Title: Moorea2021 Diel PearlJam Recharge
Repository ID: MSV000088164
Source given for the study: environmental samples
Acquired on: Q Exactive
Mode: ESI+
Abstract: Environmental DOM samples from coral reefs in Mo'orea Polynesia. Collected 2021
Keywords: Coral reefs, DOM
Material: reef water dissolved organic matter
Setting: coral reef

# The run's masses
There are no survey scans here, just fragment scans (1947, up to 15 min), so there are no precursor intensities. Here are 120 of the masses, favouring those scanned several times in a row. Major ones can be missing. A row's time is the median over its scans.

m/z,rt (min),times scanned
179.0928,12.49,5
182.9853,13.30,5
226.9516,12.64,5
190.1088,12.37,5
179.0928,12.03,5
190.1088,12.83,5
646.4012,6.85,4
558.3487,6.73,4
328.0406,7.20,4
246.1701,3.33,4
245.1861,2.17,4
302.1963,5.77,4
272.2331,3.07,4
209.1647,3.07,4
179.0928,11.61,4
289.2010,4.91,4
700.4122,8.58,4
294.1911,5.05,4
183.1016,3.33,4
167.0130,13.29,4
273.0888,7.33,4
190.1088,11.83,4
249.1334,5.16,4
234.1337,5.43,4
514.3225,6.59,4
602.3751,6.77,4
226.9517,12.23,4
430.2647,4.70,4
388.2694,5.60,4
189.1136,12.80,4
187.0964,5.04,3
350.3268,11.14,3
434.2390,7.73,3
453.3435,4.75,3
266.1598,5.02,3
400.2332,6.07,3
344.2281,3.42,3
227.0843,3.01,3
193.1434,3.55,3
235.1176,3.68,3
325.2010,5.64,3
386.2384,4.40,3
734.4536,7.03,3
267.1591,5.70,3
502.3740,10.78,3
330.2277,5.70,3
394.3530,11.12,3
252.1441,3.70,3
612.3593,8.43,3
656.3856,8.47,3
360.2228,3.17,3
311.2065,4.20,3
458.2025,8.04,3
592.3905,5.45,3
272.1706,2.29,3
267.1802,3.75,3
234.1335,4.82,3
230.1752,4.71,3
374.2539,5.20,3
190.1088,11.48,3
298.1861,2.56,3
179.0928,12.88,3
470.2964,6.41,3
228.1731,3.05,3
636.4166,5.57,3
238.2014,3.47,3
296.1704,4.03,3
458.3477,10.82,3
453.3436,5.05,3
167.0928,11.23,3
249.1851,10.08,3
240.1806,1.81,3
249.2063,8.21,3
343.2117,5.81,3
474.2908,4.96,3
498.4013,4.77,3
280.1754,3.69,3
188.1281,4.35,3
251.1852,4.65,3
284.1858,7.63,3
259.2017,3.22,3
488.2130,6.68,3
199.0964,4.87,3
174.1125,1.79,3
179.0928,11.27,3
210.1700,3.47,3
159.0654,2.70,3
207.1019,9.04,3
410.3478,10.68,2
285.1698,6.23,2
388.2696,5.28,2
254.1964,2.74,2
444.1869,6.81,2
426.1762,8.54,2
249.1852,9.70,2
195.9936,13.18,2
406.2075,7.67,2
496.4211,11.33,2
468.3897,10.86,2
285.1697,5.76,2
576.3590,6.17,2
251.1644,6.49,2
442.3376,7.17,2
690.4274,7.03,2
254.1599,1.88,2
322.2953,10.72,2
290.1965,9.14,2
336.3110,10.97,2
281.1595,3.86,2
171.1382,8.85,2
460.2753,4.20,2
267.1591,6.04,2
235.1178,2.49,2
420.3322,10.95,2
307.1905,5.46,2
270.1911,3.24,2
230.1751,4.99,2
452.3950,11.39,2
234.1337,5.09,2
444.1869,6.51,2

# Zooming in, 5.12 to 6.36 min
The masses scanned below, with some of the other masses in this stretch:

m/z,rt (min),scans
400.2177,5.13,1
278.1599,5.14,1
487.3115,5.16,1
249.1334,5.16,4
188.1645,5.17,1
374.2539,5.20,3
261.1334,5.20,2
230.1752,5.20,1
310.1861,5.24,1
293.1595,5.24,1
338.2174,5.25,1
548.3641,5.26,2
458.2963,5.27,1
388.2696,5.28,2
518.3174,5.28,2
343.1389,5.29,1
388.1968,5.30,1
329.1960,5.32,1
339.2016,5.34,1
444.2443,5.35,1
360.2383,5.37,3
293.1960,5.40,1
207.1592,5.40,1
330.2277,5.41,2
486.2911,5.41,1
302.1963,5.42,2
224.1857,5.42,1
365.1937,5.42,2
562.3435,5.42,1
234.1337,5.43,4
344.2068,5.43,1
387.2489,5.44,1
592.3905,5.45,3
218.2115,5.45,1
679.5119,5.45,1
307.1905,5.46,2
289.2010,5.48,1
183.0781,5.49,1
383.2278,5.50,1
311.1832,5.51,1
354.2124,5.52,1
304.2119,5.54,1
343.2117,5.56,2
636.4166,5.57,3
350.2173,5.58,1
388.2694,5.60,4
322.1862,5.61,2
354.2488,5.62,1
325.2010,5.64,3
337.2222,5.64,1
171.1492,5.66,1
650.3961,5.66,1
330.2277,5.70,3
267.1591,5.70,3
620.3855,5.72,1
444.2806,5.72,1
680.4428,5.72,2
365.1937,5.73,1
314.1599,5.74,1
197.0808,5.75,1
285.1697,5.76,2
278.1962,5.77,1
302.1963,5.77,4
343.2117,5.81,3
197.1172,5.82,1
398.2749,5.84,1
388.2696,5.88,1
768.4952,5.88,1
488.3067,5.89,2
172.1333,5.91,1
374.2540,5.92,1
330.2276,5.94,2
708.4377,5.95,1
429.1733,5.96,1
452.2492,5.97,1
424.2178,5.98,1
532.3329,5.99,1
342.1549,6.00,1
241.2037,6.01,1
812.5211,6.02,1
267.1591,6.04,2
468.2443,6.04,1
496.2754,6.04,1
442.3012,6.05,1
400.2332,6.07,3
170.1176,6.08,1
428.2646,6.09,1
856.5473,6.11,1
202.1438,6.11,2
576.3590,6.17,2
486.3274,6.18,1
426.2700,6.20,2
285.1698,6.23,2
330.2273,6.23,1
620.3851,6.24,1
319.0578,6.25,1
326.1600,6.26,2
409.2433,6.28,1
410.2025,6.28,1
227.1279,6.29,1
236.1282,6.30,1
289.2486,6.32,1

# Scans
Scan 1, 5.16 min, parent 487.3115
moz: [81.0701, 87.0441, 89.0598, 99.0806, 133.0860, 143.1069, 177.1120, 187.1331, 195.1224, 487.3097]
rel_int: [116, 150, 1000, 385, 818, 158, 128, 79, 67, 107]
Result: Composition C22H47O11+; not identified further. Class: Organooxygen compounds.
Annotated peaks:
81.0701 C6H9+
87.0441 C4H7O2+
89.0598 C4H9O2+
99.0806 C6H11O+
133.0860 C6H13O3+
143.1069 C8H15O2+
177.1120 C8H17O4+
187.1331 C10H19O3+
195.1224 C8H19O5+
487.3097 C22H47O11+ (precursor)

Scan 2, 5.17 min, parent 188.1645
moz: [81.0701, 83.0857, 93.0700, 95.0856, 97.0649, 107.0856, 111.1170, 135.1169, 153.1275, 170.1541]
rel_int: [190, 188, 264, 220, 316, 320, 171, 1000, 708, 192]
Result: Composition C10H22NO2+; not identified further.
Annotated peaks:
81.0701 C6H9+
83.0857 C6H11+
93.0700 C7H9+
95.0856 C7H11+
97.0649 C6H9O+
107.0856 C8H11+
111.1170 C8H15+ loss of C2H7NO2
135.1169 C10H15+ loss of 2 H2O + NH3
153.1275 C10H17O+ loss of H2O + NH3
170.1541 C10H20NO+ loss of H2O

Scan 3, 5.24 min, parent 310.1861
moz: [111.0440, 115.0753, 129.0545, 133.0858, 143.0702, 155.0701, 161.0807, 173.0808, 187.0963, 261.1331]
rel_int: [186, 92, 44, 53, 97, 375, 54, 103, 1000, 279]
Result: Ion C13H28NO7+, likely [M+NH4]+ of C13H24O7; structure open. Much of the strong signal is not assigned to this ion.

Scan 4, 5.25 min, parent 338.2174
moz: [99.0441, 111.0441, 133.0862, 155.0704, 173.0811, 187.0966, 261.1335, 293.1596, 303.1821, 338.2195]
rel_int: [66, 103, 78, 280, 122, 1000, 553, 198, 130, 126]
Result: Tentative composition C15H32NO7+.
Annotated peaks:
99.0441 C5H7O2+
111.0441 C6H7O2+
133.0862 C6H13O3+
155.0704 C8H11O3+
173.0811 C8H13O4+
261.1335 C12H21O6+
293.1596 C13H25O7+ loss of C2H7N
338.2195 C15H32NO7+ (precursor)

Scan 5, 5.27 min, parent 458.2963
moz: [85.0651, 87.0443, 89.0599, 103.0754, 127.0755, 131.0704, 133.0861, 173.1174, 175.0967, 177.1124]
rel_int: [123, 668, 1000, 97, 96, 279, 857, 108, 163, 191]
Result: Ion C20H44NO10+, likely [M+NH4]+ of C20H40O10; structure open.
Annotated peaks:
85.0651 C5H9O+
87.0443 C4H7O2+
89.0599 C4H9O2+
103.0754 C5H11O2+
127.0755 C7H11O2+
131.0704 C6H11O3+
133.0861 C6H13O3+
173.1174 C9H17O3+
175.0967 C8H15O4+
177.1124 C8H17O4+

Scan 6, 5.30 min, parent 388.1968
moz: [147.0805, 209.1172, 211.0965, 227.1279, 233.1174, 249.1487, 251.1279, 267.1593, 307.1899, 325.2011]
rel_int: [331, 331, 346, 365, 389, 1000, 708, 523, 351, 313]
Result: Ion C18H30NO8+, likely [M+NH4]+ of C18H26O8; structure open.
Annotated peaks:
147.0805 C10H11O+
209.1172 C12H17O3+
211.0965 C11H15O4+
227.1279 C12H19O4+
249.1487 C15H21O3+
251.1279 C14H19O4+
267.1593 C15H23O4+

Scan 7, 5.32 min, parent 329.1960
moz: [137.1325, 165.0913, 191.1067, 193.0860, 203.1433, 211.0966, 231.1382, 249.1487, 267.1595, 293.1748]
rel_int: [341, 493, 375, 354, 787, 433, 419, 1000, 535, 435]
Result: Composition C17H29O6+; not identified further.
Annotated peaks:
137.1325 C10H17+
165.0913 C10H13O2+
203.1433 C14H19O+
211.0966 C11H15O4+
231.1382 C15H19O2+
249.1487 C15H21O3+
267.1595 C15H23O4+ loss of C2H6O2
293.1748 C17H25O4+ loss of 2 H2O

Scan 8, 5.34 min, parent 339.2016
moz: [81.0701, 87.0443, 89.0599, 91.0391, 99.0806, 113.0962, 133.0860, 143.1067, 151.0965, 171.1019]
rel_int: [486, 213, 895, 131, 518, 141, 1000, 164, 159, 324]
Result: Ion C15H31O8+, likely [M+H]+ of C15H30O8; structure open.
Annotated peaks:
81.0701 C6H9+
87.0443 C4H7O2+
89.0599 C4H9O2+
91.0391 C3H7O3+
99.0806 C6H11O+
113.0962 C7H13O+
133.0860 C6H13O3+
143.1067 C8H15O2+
151.0965 C6H15O4+
171.1019 C9H15O3+

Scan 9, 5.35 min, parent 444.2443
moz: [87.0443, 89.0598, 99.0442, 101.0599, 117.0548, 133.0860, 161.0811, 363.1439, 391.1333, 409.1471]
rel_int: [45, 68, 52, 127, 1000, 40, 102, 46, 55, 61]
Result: Ion C18H38NO11+, likely [M+NH4]+ of C18H34O11; structure open.
Structure candidates for C18H34O11 [M+NH4]+, most likely first:
0.49 COC(=O)COCCOCCOCCOCCOCCOCCOCC(=O)OC
0.15 O=C(O)CCOCCOCCOCCOCCOCCOCCOCCC(=O)O
0.04 COC(=O)CCOCCOCCOCCOCCOCCOCCOCC(=O)O
0.32 none of these
Annotated peaks:
87.0443 C4H7O2+
89.0598 C4H9O2+
99.0442 C5H7O2+
101.0599 C5H9O2+
117.0548 C5H9O3+
133.0860 C6H13O3+
161.0811 C7H13O4+

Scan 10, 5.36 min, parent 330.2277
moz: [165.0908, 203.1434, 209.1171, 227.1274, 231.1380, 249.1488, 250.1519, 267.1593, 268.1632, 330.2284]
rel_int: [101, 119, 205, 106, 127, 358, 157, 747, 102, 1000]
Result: Ion C17H32NO5+, likely [M+NH4]+ of C17H28O5; structure open.
Annotated peaks:
165.0908 C10H13O2+
203.1434 C14H19O+
227.1274 C12H19O4+
231.1380 C15H19O2+
249.1488 C15H21O3+
267.1593 C15H23O4+
330.2284 C17H32NO5+ (precursor)

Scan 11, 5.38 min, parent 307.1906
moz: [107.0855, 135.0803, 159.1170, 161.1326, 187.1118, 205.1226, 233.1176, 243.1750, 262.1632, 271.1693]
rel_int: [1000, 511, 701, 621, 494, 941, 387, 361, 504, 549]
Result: Composition C18H27O4+; not identified further.
Annotated peaks:
107.0855 C8H11+
135.0803 C9H11O+
159.1170 C12H15+
161.1326 C12H17+
187.1118 C13H15O+
205.1226 C13H17O2+
233.1176 C14H17O3+ loss of C4H10O
243.1750 C17H23O+ loss of CH2O2 + H2O
271.1693 C18H23O2+ loss of 2 H2O

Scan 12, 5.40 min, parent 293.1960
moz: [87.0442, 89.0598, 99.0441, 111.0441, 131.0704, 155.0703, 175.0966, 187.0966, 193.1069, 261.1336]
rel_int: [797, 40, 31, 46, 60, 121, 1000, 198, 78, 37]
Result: Ion C14H29O6+, likely [M+H]+ of C14H28O6; structure open.
Annotated peaks:
87.0442 C4H7O2+
89.0598 C4H9O2+
111.0441 C6H7O2+
131.0704 C6H11O3+
155.0703 C8H11O3+
175.0966 C8H15O4+
193.1069 C8H17O5+

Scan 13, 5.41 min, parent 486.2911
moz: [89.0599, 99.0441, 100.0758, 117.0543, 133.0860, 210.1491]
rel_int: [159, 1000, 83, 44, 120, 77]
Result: Tentatively C=CC(=O)OCCOCCOCCOCCOCCOCCOCCOCCOCCO (C21H40O11, [M+NH4]+). Class: Carboxylic acids and derivatives.
Structure candidates for C21H40O11 [M+NH4]+, most likely first:
0.64 C=CC(=O)OCCOCCOCCOCCOCCOCCOCCOCCOCCO
0.06 COC=C(C)C(=O)OCCOCCOCCOCCOCCOCCOCCOCCO
0.30 none of these
Annotated peaks:
89.0599 C4H9O2+
99.0441 C5H7O2+
117.0543 C5H9O3+
133.0860 C6H13O3+
210.1491 C12H20NO2+

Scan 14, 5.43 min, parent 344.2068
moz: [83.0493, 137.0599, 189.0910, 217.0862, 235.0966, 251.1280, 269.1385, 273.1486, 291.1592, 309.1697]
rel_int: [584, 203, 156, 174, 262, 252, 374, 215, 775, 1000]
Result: Ion C17H30NO6+, likely [M+NH4]+ of C17H26O6; structure open.
Annotated peaks:
83.0493 C5H7O+
137.0599 C8H9O2+
189.0910 C12H13O2+
251.1280 C14H19O4+
269.1385 C14H21O5+ loss of C3H9NO
273.1486 C17H21O3+
291.1592 C17H23O4+ loss of 2 H2O + NH3
309.1697 C17H25O5+ loss of H2O + NH3

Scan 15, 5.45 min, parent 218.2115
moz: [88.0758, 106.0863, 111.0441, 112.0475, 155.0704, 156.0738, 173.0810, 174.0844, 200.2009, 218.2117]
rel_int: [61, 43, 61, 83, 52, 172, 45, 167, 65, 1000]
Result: Tentative composition C12H28NO2+.

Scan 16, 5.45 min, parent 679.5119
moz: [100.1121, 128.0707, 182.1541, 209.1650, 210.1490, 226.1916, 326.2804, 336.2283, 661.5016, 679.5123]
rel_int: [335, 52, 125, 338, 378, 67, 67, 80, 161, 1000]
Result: [M+H]+ of C36H66N6O6; a weak lead is O=C1CCCCC(=O)NCCCCCCNC(=O)CCCCC(=O)NCCCCCCNC(=O)CCCCC(=O)NCCCCCCN1 or something close to it. Class: Lactams.
Structure candidates for C36H66N6O6 [M+H]+, most likely first:
0.35 O=C1CCCCC(=O)NCCCCCCNC(=O)CCCCC(=O)NCCCCCCNC(=O)CCCCC(=O)NCCCCCCN1
0.65 none of these
Annotated peaks:
100.1121 C6H14N+
128.0707 C6H10NO2+
182.1541 C11H20NO+
209.1650 C12H21N2O+
210.1490 C12H20NO2+
226.1916 C12H24N3O+
326.2804 C18H36N3O2+
336.2283 C18H30N3O3+
661.5016 C36H65N6O5+ loss of H2O
679.5123 C36H67N6O6+ (precursor)

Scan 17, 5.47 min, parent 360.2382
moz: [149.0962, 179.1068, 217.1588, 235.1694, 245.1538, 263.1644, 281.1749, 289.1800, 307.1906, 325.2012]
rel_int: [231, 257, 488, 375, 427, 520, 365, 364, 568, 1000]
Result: Ion C18H34NO6+, likely [M+NH4]+ of C18H30O6; structure open.
Annotated peaks:
149.0962 C10H13O+
179.1068 C11H15O2+
217.1588 C15H21O+
235.1694 C15H23O2+
245.1538 C16H21O2+
263.1644 C16H23O3+
281.1749 C16H25O4+
289.1800 C18H25O3+
307.1906 C18H27O4+ loss of 2 H2O + NH3
325.2012 C18H29O5+ loss of H2O + NH3

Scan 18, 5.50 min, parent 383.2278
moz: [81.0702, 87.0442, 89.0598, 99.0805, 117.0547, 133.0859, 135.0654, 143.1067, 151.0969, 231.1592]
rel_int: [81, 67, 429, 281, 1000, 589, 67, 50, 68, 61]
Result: Ion C17H35O9+, likely [M+H]+ of C17H34O9; structure open.
Annotated peaks:
81.0702 C6H9+
87.0442 C4H7O2+
89.0598 C4H9O2+
99.0805 C6H11O+
117.0547 C5H9O3+
133.0859 C6H13O3+
135.0654 C5H11O4+
143.1067 C8H15O2+
151.0969 C6H15O4+
231.1592 C12H23O4+

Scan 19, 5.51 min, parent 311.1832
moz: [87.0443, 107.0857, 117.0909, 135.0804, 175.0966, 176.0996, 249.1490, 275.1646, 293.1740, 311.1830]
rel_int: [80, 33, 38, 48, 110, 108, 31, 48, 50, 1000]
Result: Low-mass fragments fit 107.0857 C8H11+, 87.0443 C4H7O2+. No confident formula. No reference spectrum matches.

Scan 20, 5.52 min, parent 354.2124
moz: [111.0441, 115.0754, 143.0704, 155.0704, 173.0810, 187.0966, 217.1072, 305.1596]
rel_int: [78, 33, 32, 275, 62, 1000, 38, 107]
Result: Ion C15H32NO8+, likely [M+NH4]+ of C15H28O8; structure open.
Structure candidates for C15H28O8 [M+NH4]+, most likely first:
0.07 COC(=O)CCCCC(=O)OCCOCCOCCOCCO (in silico)
0.04 O=C(O)CCCCCC(=O)OCCOCCOCCOCCO (in silico)
0.89 none of these
Annotated peaks:
111.0441 C6H7O2+
155.0704 C8H11O3+
173.0810 C8H13O4+
187.0966 C9H15O4+
305.1596 C14H25O7+

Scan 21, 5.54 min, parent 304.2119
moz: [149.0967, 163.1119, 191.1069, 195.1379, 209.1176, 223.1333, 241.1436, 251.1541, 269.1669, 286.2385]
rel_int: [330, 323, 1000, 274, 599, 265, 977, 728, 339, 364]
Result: Tentative composition C15H30NO5+. Another ion of the same compound would help confirm this.
Annotated peaks:
149.0967 C10H13O+
163.1119 C11H15O+
191.1069 C12H15O2+
195.1379 C12H19O2+
209.1176 C12H17O3+
223.1333 C13H19O3+
241.1436 C13H21O4+

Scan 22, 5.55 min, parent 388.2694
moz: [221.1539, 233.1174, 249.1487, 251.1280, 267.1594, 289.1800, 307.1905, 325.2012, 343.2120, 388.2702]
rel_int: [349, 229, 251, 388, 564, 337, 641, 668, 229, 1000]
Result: Tentative composition C20H38NO6+.
Annotated peaks:
289.1800 C18H25O3+
307.1905 C18H27O4+
325.2012 C18H29O5+
343.2120 C18H31O6+ loss of C2H7N
388.2702 C20H38NO6+ (precursor)

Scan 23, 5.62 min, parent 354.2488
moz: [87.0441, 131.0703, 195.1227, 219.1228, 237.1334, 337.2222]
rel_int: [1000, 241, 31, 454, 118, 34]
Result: Ion C16H36NO7+, likely [M+NH4]+ of C16H32O7; structure open.
Annotated peaks:
87.0441 C4H7O2+
131.0703 C6H11O3+
237.1334 C10H21O6+

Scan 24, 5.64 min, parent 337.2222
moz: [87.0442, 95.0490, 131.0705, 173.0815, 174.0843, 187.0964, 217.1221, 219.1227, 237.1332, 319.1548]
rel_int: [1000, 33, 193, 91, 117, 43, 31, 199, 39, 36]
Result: Comes out with scan 23, and together they fit one molecule, C16H32O7, as [M+NH4]+ there and [M+H]+ here. That would make the ion C16H33O7+.
Annotated peaks:
87.0442 C4H7O2+
131.0705 C6H11O3+
173.0815 C8H13O4+
219.1227 C10H19O5+

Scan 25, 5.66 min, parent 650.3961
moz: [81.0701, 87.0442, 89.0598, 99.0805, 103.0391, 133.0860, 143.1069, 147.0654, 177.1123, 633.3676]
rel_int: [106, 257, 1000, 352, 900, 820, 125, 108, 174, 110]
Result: Ion C28H60NO15+, likely [M+NH4]+ of C28H56O15; structure open.
Annotated peaks:
81.0701 C6H9+
87.0442 C4H7O2+
89.0598 C4H9O2+
99.0805 C6H11O+
103.0391 C4H7O3+
133.0860 C6H13O3+
143.1069 C8H15O2+
147.0654 C6H11O4+
177.1123 C8H17O4+
633.3676 C28H57O15+ loss of NH3

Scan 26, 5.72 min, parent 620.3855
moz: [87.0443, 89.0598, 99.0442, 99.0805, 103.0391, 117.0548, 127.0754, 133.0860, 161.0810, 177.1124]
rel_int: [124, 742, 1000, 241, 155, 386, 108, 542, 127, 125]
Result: Ion C27H58NO14+, likely [M+NH4]+ of C27H54O14; structure open.
Annotated peaks:
87.0443 C4H7O2+
89.0598 C4H9O2+
99.0442 C5H7O2+
99.0805 C6H11O+
103.0391 C4H7O3+
117.0548 C5H9O3+
127.0754 C7H11O2+
133.0860 C6H13O3+
161.0810 C7H13O4+
177.1124 C8H17O4+

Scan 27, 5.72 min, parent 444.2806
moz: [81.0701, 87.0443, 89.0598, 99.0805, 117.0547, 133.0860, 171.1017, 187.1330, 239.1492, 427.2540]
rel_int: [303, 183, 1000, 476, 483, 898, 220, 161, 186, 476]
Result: Ion C19H42NO10+, likely [M+NH4]+ of C19H38O10; structure open.
Annotated peaks:
81.0701 C6H9+
87.0443 C4H7O2+
89.0598 C4H9O2+
99.0805 C6H11O+
117.0547 C5H9O3+
133.0860 C6H13O3+
171.1017 C9H15O3+
187.1330 C10H19O3+
239.1492 C10H23O6+
427.2540 C19H39O10+ loss of NH3

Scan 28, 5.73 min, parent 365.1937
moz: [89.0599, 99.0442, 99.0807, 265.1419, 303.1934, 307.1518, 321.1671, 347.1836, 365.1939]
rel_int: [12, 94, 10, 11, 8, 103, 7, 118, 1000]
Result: Ion C18H30NaO6+, likely [M+Na]+ of C18H30O6; structure open.
Annotated peaks:
89.0599 C4H9O2+
99.0442 C5H7O2+
99.0807 C6H11O+
265.1419 C13H22NaO4+
303.1934 C17H28NaO3+ loss of CH2O3
307.1518 C15H24NaO5+ loss of C3H6O
321.1671 C16H26NaO5+ loss of C2H4O
347.1836 C18H28NaO5+ loss of H2O
365.1939 C18H30NaO6+ (precursor)

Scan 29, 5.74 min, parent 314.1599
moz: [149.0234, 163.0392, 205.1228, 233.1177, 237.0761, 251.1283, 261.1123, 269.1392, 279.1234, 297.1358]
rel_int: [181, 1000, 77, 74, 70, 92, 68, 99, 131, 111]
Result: Ion C15H24NO6+, likely [M+NH4]+ of C15H20O6; structure open.
Annotated peaks:
149.0234 C8H5O3+
163.0392 C9H7O3+
205.1228 C13H17O2+
233.1177 C14H17O3+
237.0761 C12H13O5+
251.1283 C14H19O4+ loss of CH5NO2
261.1123 C15H17O4+ loss of 2 H2O + NH3
269.1392 C14H21O5+ loss of CH3NO
279.1234 C15H19O5+ loss of H2O + NH3

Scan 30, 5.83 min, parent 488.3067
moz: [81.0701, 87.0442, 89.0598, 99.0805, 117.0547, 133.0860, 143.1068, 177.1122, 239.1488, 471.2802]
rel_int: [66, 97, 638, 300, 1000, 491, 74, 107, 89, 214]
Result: Ion C21H46NO11+, likely [M+NH4]+ of C21H42O11; structure open.
Annotated peaks:
81.0701 C6H9+
87.0442 C4H7O2+
89.0598 C4H9O2+
99.0805 C6H11O+
117.0547 C5H9O3+
133.0860 C6H13O3+
143.1068 C8H15O2+
177.1122 C8H17O4+
239.1488 C10H23O6+
471.2802 C21H43O11+ loss of NH3

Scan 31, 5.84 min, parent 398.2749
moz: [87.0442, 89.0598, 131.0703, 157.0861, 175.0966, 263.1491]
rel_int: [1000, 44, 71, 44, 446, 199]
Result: Ion C18H40NO8+, likely [M+NH4]+ of C18H36O8; structure open.
Annotated peaks:
87.0442 C4H7O2+
89.0598 C4H9O2+
131.0703 C6H11O3+
157.0861 C8H13O3+
175.0966 C8H15O4+

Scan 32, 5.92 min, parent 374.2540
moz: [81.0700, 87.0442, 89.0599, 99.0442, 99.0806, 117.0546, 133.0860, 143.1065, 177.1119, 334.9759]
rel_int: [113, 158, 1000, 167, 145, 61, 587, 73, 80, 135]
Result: Ion C19H36NO6+, likely [M+NH4]+ of C19H32O6; structure open.
Annotated peaks:
81.0700 C6H9+
87.0442 C4H7O2+
89.0599 C4H9O2+
99.0442 C5H7O2+
99.0806 C6H11O+
117.0546 C5H9O3+
133.0860 C6H13O3+
143.1065 C8H15O2+
177.1119 C8H17O4+

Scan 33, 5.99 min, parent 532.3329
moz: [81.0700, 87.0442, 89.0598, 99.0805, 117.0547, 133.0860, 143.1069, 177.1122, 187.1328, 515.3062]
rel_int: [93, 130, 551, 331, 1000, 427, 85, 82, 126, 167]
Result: Ion C23H50NO12+, likely [M+NH4]+ of C23H46O12; structure open.
Annotated peaks:
81.0700 C6H9+
87.0442 C4H7O2+
89.0598 C4H9O2+
99.0805 C6H11O+
117.0547 C5H9O3+
133.0860 C6H13O3+
143.1069 C8H15O2+
177.1122 C8H17O4+
187.1328 C10H19O3+
515.3062 C23H47O12+ loss of NH3

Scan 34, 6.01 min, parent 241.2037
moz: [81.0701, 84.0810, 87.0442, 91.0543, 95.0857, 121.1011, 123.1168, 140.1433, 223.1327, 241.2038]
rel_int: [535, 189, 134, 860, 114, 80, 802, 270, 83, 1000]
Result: Low-mass fragments fit 140.1433 C9H18N+, 84.0810 C5H10N+. Often a marker: 84.0810 (lysine or pipecolate immonium); isomers are possible. No confident formula. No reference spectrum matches.

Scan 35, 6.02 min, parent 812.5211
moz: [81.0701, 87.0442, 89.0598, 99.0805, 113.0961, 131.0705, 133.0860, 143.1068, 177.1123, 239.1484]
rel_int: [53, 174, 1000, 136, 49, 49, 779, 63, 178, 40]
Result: Ion C36H78NO18+, likely [M+NH4]+ of C36H74O18; structure open.
Annotated peaks:
81.0701 C6H9+
87.0442 C4H7O2+
89.0598 C4H9O2+
99.0805 C6H11O+
113.0961 C7H13O+
131.0705 C6H11O3+
133.0860 C6H13O3+
143.1068 C8H15O2+
177.1123 C8H17O4+
239.1484 C10H23O6+

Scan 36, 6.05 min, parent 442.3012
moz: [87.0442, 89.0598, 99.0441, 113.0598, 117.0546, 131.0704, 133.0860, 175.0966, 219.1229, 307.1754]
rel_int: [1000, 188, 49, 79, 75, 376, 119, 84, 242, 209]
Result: Ion C20H44NO9+, likely [M+NH4]+ of C20H40O9; structure open.
Annotated peaks:
87.0442 C4H7O2+
89.0598 C4H9O2+
99.0441 C5H7O2+
113.0598 C6H9O2+
117.0546 C5H9O3+
131.0704 C6H11O3+
133.0860 C6H13O3+
175.0966 C8H15O4+
219.1229 C10H19O5+

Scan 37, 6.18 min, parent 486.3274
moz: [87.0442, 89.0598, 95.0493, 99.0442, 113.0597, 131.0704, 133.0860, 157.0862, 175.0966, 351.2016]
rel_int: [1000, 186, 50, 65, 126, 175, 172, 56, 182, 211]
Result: Ion C22H48NO10+, likely [M+NH4]+ of C22H44O10; structure open.
Annotated peaks:
87.0442 C4H7O2+
89.0598 C4H9O2+
95.0493 C6H7O+
99.0442 C5H7O2+
113.0597 C6H9O2+
131.0704 C6H11O3+
133.0860 C6H13O3+
157.0862 C8H13O3+
175.0966 C8H15O4+

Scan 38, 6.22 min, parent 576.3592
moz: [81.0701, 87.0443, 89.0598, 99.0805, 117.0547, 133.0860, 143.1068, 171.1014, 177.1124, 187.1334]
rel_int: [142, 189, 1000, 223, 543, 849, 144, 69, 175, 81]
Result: Ion C25H54NO13+, likely [M+NH4]+ of C25H50O13; structure open.
Annotated peaks:
81.0701 C6H9+
87.0443 C4H7O2+
89.0598 C4H9O2+
99.0805 C6H11O+
117.0547 C5H9O3+
133.0860 C6H13O3+
143.1068 C8H15O2+
171.1014 C9H15O3+
177.1124 C8H17O4+
187.1334 C10H19O3+

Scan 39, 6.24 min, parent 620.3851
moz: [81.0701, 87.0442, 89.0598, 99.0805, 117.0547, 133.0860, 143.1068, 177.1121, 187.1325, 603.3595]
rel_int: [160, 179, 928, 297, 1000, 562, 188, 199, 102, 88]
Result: Ion C27H58NO14+, likely [M+NH4]+ of C27H54O14; structure open.
Annotated peaks:
81.0701 C6H9+
87.0442 C4H7O2+
89.0598 C4H9O2+
99.0805 C6H11O+
117.0547 C5H9O3+
133.0860 C6H13O3+
143.1068 C8H15O2+
177.1121 C8H17O4+
187.1325 C10H19O3+
603.3595 C27H55O14+ loss of NH3

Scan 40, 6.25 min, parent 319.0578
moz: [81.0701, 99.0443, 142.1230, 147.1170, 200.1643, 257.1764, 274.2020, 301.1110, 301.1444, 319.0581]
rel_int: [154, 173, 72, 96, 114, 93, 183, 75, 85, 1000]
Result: Tentative composition C14H16KO6+. Another ion of the same compound would help confirm this.

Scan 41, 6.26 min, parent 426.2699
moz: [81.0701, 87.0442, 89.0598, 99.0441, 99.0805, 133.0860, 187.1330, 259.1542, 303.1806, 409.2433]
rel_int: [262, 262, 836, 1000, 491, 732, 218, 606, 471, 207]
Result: Ion C19H40NO9+, likely [M+NH4]+ of C19H36O9; structure open.
Annotated peaks:
81.0701 C6H9+
87.0442 C4H7O2+
89.0598 C4H9O2+
99.0441 C5H7O2+
99.0805 C6H11O+
133.0860 C6H13O3+
187.1330 C10H19O3+
409.2433 C19H37O9+ loss of NH3

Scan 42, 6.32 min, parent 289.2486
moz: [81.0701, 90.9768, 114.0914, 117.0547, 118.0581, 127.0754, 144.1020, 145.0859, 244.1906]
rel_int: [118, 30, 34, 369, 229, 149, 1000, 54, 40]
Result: Low-mass fragments fit 145.0859 C7H13O3+, 144.1020 C7H14NO2+, 117.0547 C5H9O3+, 81.0701 C6H9+. Formula candidates: C15H33N2O3+ 0.40. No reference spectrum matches.

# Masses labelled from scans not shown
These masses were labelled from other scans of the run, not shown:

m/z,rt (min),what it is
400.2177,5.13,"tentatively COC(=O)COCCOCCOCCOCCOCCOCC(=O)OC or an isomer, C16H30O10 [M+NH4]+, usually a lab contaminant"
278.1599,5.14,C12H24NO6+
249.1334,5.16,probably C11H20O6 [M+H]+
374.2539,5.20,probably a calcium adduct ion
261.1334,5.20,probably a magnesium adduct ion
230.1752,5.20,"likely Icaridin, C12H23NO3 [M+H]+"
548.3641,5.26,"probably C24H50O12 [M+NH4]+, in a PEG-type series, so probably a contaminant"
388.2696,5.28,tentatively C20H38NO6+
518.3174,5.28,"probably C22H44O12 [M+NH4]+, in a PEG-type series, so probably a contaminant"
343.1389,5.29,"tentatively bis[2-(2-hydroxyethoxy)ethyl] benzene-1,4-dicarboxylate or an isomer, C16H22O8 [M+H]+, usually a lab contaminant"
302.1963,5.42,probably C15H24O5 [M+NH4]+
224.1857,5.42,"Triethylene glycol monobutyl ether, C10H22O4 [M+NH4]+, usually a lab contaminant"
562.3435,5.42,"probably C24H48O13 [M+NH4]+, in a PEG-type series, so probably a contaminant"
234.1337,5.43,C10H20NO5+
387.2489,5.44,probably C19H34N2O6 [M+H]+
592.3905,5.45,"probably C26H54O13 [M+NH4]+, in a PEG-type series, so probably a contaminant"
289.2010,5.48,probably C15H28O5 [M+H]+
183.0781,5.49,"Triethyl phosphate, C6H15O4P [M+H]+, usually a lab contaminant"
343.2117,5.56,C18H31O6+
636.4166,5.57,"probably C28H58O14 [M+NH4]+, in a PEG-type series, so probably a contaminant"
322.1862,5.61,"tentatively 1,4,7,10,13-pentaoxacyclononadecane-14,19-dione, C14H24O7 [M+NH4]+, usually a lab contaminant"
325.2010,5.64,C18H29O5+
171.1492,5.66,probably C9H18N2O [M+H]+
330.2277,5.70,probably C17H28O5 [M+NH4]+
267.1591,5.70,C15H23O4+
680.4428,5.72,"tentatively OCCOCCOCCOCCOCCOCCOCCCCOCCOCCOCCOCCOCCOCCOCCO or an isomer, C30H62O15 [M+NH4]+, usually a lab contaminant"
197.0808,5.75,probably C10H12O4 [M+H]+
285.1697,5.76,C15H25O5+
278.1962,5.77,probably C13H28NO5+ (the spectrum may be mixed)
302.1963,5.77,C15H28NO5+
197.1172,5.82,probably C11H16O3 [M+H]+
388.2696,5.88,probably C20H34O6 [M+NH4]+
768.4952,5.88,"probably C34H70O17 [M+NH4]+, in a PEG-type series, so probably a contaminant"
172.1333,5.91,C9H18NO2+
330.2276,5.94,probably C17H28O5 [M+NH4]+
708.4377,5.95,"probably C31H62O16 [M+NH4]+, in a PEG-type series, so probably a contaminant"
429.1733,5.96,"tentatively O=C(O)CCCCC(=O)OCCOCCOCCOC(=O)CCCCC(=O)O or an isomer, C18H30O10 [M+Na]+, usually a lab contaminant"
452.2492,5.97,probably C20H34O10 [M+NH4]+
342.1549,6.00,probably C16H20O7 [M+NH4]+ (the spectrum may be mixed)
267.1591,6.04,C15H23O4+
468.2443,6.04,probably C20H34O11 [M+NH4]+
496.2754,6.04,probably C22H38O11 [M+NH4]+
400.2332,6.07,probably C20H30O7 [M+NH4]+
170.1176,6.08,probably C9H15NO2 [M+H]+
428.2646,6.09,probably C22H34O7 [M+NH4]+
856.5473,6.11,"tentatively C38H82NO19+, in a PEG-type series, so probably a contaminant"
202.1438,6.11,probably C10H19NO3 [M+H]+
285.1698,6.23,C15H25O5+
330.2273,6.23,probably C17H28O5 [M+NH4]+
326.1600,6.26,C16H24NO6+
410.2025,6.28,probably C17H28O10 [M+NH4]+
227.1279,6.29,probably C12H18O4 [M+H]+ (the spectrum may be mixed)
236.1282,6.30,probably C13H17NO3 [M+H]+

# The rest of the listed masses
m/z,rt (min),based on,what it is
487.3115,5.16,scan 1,"C22H47O11+, in a PEG-type series, so probably a contaminant"
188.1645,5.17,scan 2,C10H22NO2+
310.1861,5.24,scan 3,probably C13H24O7 [M+NH4]+ (the spectrum may be mixed)
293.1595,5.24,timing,probably [M+H]+ of the molecule that gives 310.1861 (C13H24O7)
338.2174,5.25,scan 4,tentatively C15H32NO7+
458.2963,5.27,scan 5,probably C20H40O10 [M+NH4]+
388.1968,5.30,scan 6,probably C18H26O8 [M+NH4]+
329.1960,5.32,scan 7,C17H29O6+
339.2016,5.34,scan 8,probably C15H30O8 [M+H]+
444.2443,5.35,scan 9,probably C18H34O11 [M+NH4]+
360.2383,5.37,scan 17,probably C18H30O6 [M+NH4]+
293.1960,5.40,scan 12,probably C14H28O6 [M+H]+
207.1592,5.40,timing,"probably [M+H]+ of the molecule that gives 224.1857 (Triethylene glycol monobutyl ether), usually a lab contaminant"
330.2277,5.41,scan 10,probably C17H28O5 [M+NH4]+
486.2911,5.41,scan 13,"tentatively C=CC(=O)OCCOCCOCCOCCOCCOCCOCCOCCOCCO, C21H40O11 [M+NH4]+, usually a lab contaminant"
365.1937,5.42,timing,probably [M+Na]+ of the molecule that gives 360.2383 (C18H30O6)
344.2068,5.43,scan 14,probably C17H26O6 [M+NH4]+
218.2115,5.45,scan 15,tentatively C12H28NO2+
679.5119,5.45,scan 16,"tentatively O=C1CCCCC(=O)NCCCCCCNC(=O)CCCCC(=O)NCCCCCCNC(=O)CCCCC(=O)NCCCCCCN1 or an isomer, C36H66N6O6 [M+H]+, usually a lab contaminant"
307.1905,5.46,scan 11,C18H27O4+
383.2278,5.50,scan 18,probably C17H34O9 [M+H]+
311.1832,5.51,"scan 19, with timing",probably [M+Na]+ of the molecule that gives 289.2010 (C15H28O5)
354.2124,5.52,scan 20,probably C15H28O8 [M+NH4]+
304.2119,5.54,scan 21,tentatively C15H30NO5+
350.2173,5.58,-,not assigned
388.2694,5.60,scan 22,tentatively C20H38NO6+
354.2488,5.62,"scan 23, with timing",probably [M+NH4]+ of the molecule that gives 337.2222 (C16H32O7)
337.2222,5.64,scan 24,probably C16H32O7 [M+H]+
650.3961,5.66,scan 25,probably C28H56O15 [M+NH4]+
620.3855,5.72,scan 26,"probably C27H54O14 [M+NH4]+, in a PEG-type series, so probably a contaminant"
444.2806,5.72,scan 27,"probably C19H38O10 [M+NH4]+, in a PEG-type series, so probably a contaminant"
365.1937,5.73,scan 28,probably C18H30O6 [M+Na]+
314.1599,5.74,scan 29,probably C15H20O6 [M+NH4]+
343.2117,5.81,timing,probably [M+H]+ of the molecule that gives 365.1937 (C18H30O6)
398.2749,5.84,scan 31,probably C18H36O8 [M+NH4]+
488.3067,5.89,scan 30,"probably C21H42O11 [M+NH4]+, in a PEG-type series, so probably a contaminant"
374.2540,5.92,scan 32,probably C19H32O6 [M+NH4]+
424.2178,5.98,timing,"probably [M+NH4]+ of the molecule that gives 429.1733 (tentatively O=C(O)CCCCC(=O)OCCOCCOCCOC(=O)CCCCC(=O)O or an isomer), usually a lab contaminant"
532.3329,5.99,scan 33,"probably C23H46O12 [M+NH4]+, in a PEG-type series, so probably a contaminant"
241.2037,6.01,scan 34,not assigned
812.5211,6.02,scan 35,"probably C36H74O18 [M+NH4]+, in a PEG-type series, so probably a contaminant"
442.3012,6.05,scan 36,probably C20H40O9 [M+NH4]+
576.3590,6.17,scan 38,"probably C25H50O13 [M+NH4]+, in a PEG-type series, so probably a contaminant"
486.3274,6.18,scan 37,probably C22H44O10 [M+NH4]+
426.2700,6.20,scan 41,"probably C19H36O9 [M+NH4]+, in a PEG-type series, so probably a contaminant"
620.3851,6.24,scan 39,"probably C27H54O14 [M+NH4]+, in a PEG-type series, so probably a contaminant"
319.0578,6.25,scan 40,tentatively C14H16KO6+
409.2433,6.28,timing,"probably [M+H]+ of the molecule that gives 426.2700 (C19H36O9), in a PEG-type series, so probably a contaminant"
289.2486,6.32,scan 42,not assigned

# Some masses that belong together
- At 5.24 min, 2 masses probably come from one molecule, C13H24O7: 310.1861 [M+NH4]+ and 293.1595 [M+H]+.
- At 5.37 min, 2 masses probably come from one molecule, C18H30O6: 360.2383 [M+NH4]+ and 365.1937 [M+Na]+.
- At 5.42 min, 2 masses probably come from one molecule, Triethylene glycol monobutyl ether (C10H22O4), usually a lab contaminant: 224.1857 [M+NH4]+ and 207.1592 [M+H]+.
- At 5.48 min, 2 masses probably come from one molecule, C15H28O5: 289.2010 [M+H]+ and 311.1832 [M+Na]+.
- At 5.64 min, 2 masses probably come from one molecule, C16H32O7: 337.2222 [M+H]+ and 354.2488 [M+NH4]+.
- At 5.73 min, 2 masses probably come from one molecule, C18H30O6: 365.1937 [M+Na]+ and 343.2117 [M+H]+.
- At 5.96 min, 2 masses probably come from one molecule, tentatively O=C(O)CCCCC(=O)OCCOCCOCCOC(=O)CCCCC(=O)O or an isomer (C18H30O10), usually a lab contaminant: 429.1733 [M+Na]+ and 424.2178 [M+NH4]+.
- At 6.20 min, 2 masses probably come from one molecule, C19H36O9, in a PEG-type series, so probably a contaminant: 426.2700 [M+NH4]+ and 409.2433 [M+H]+.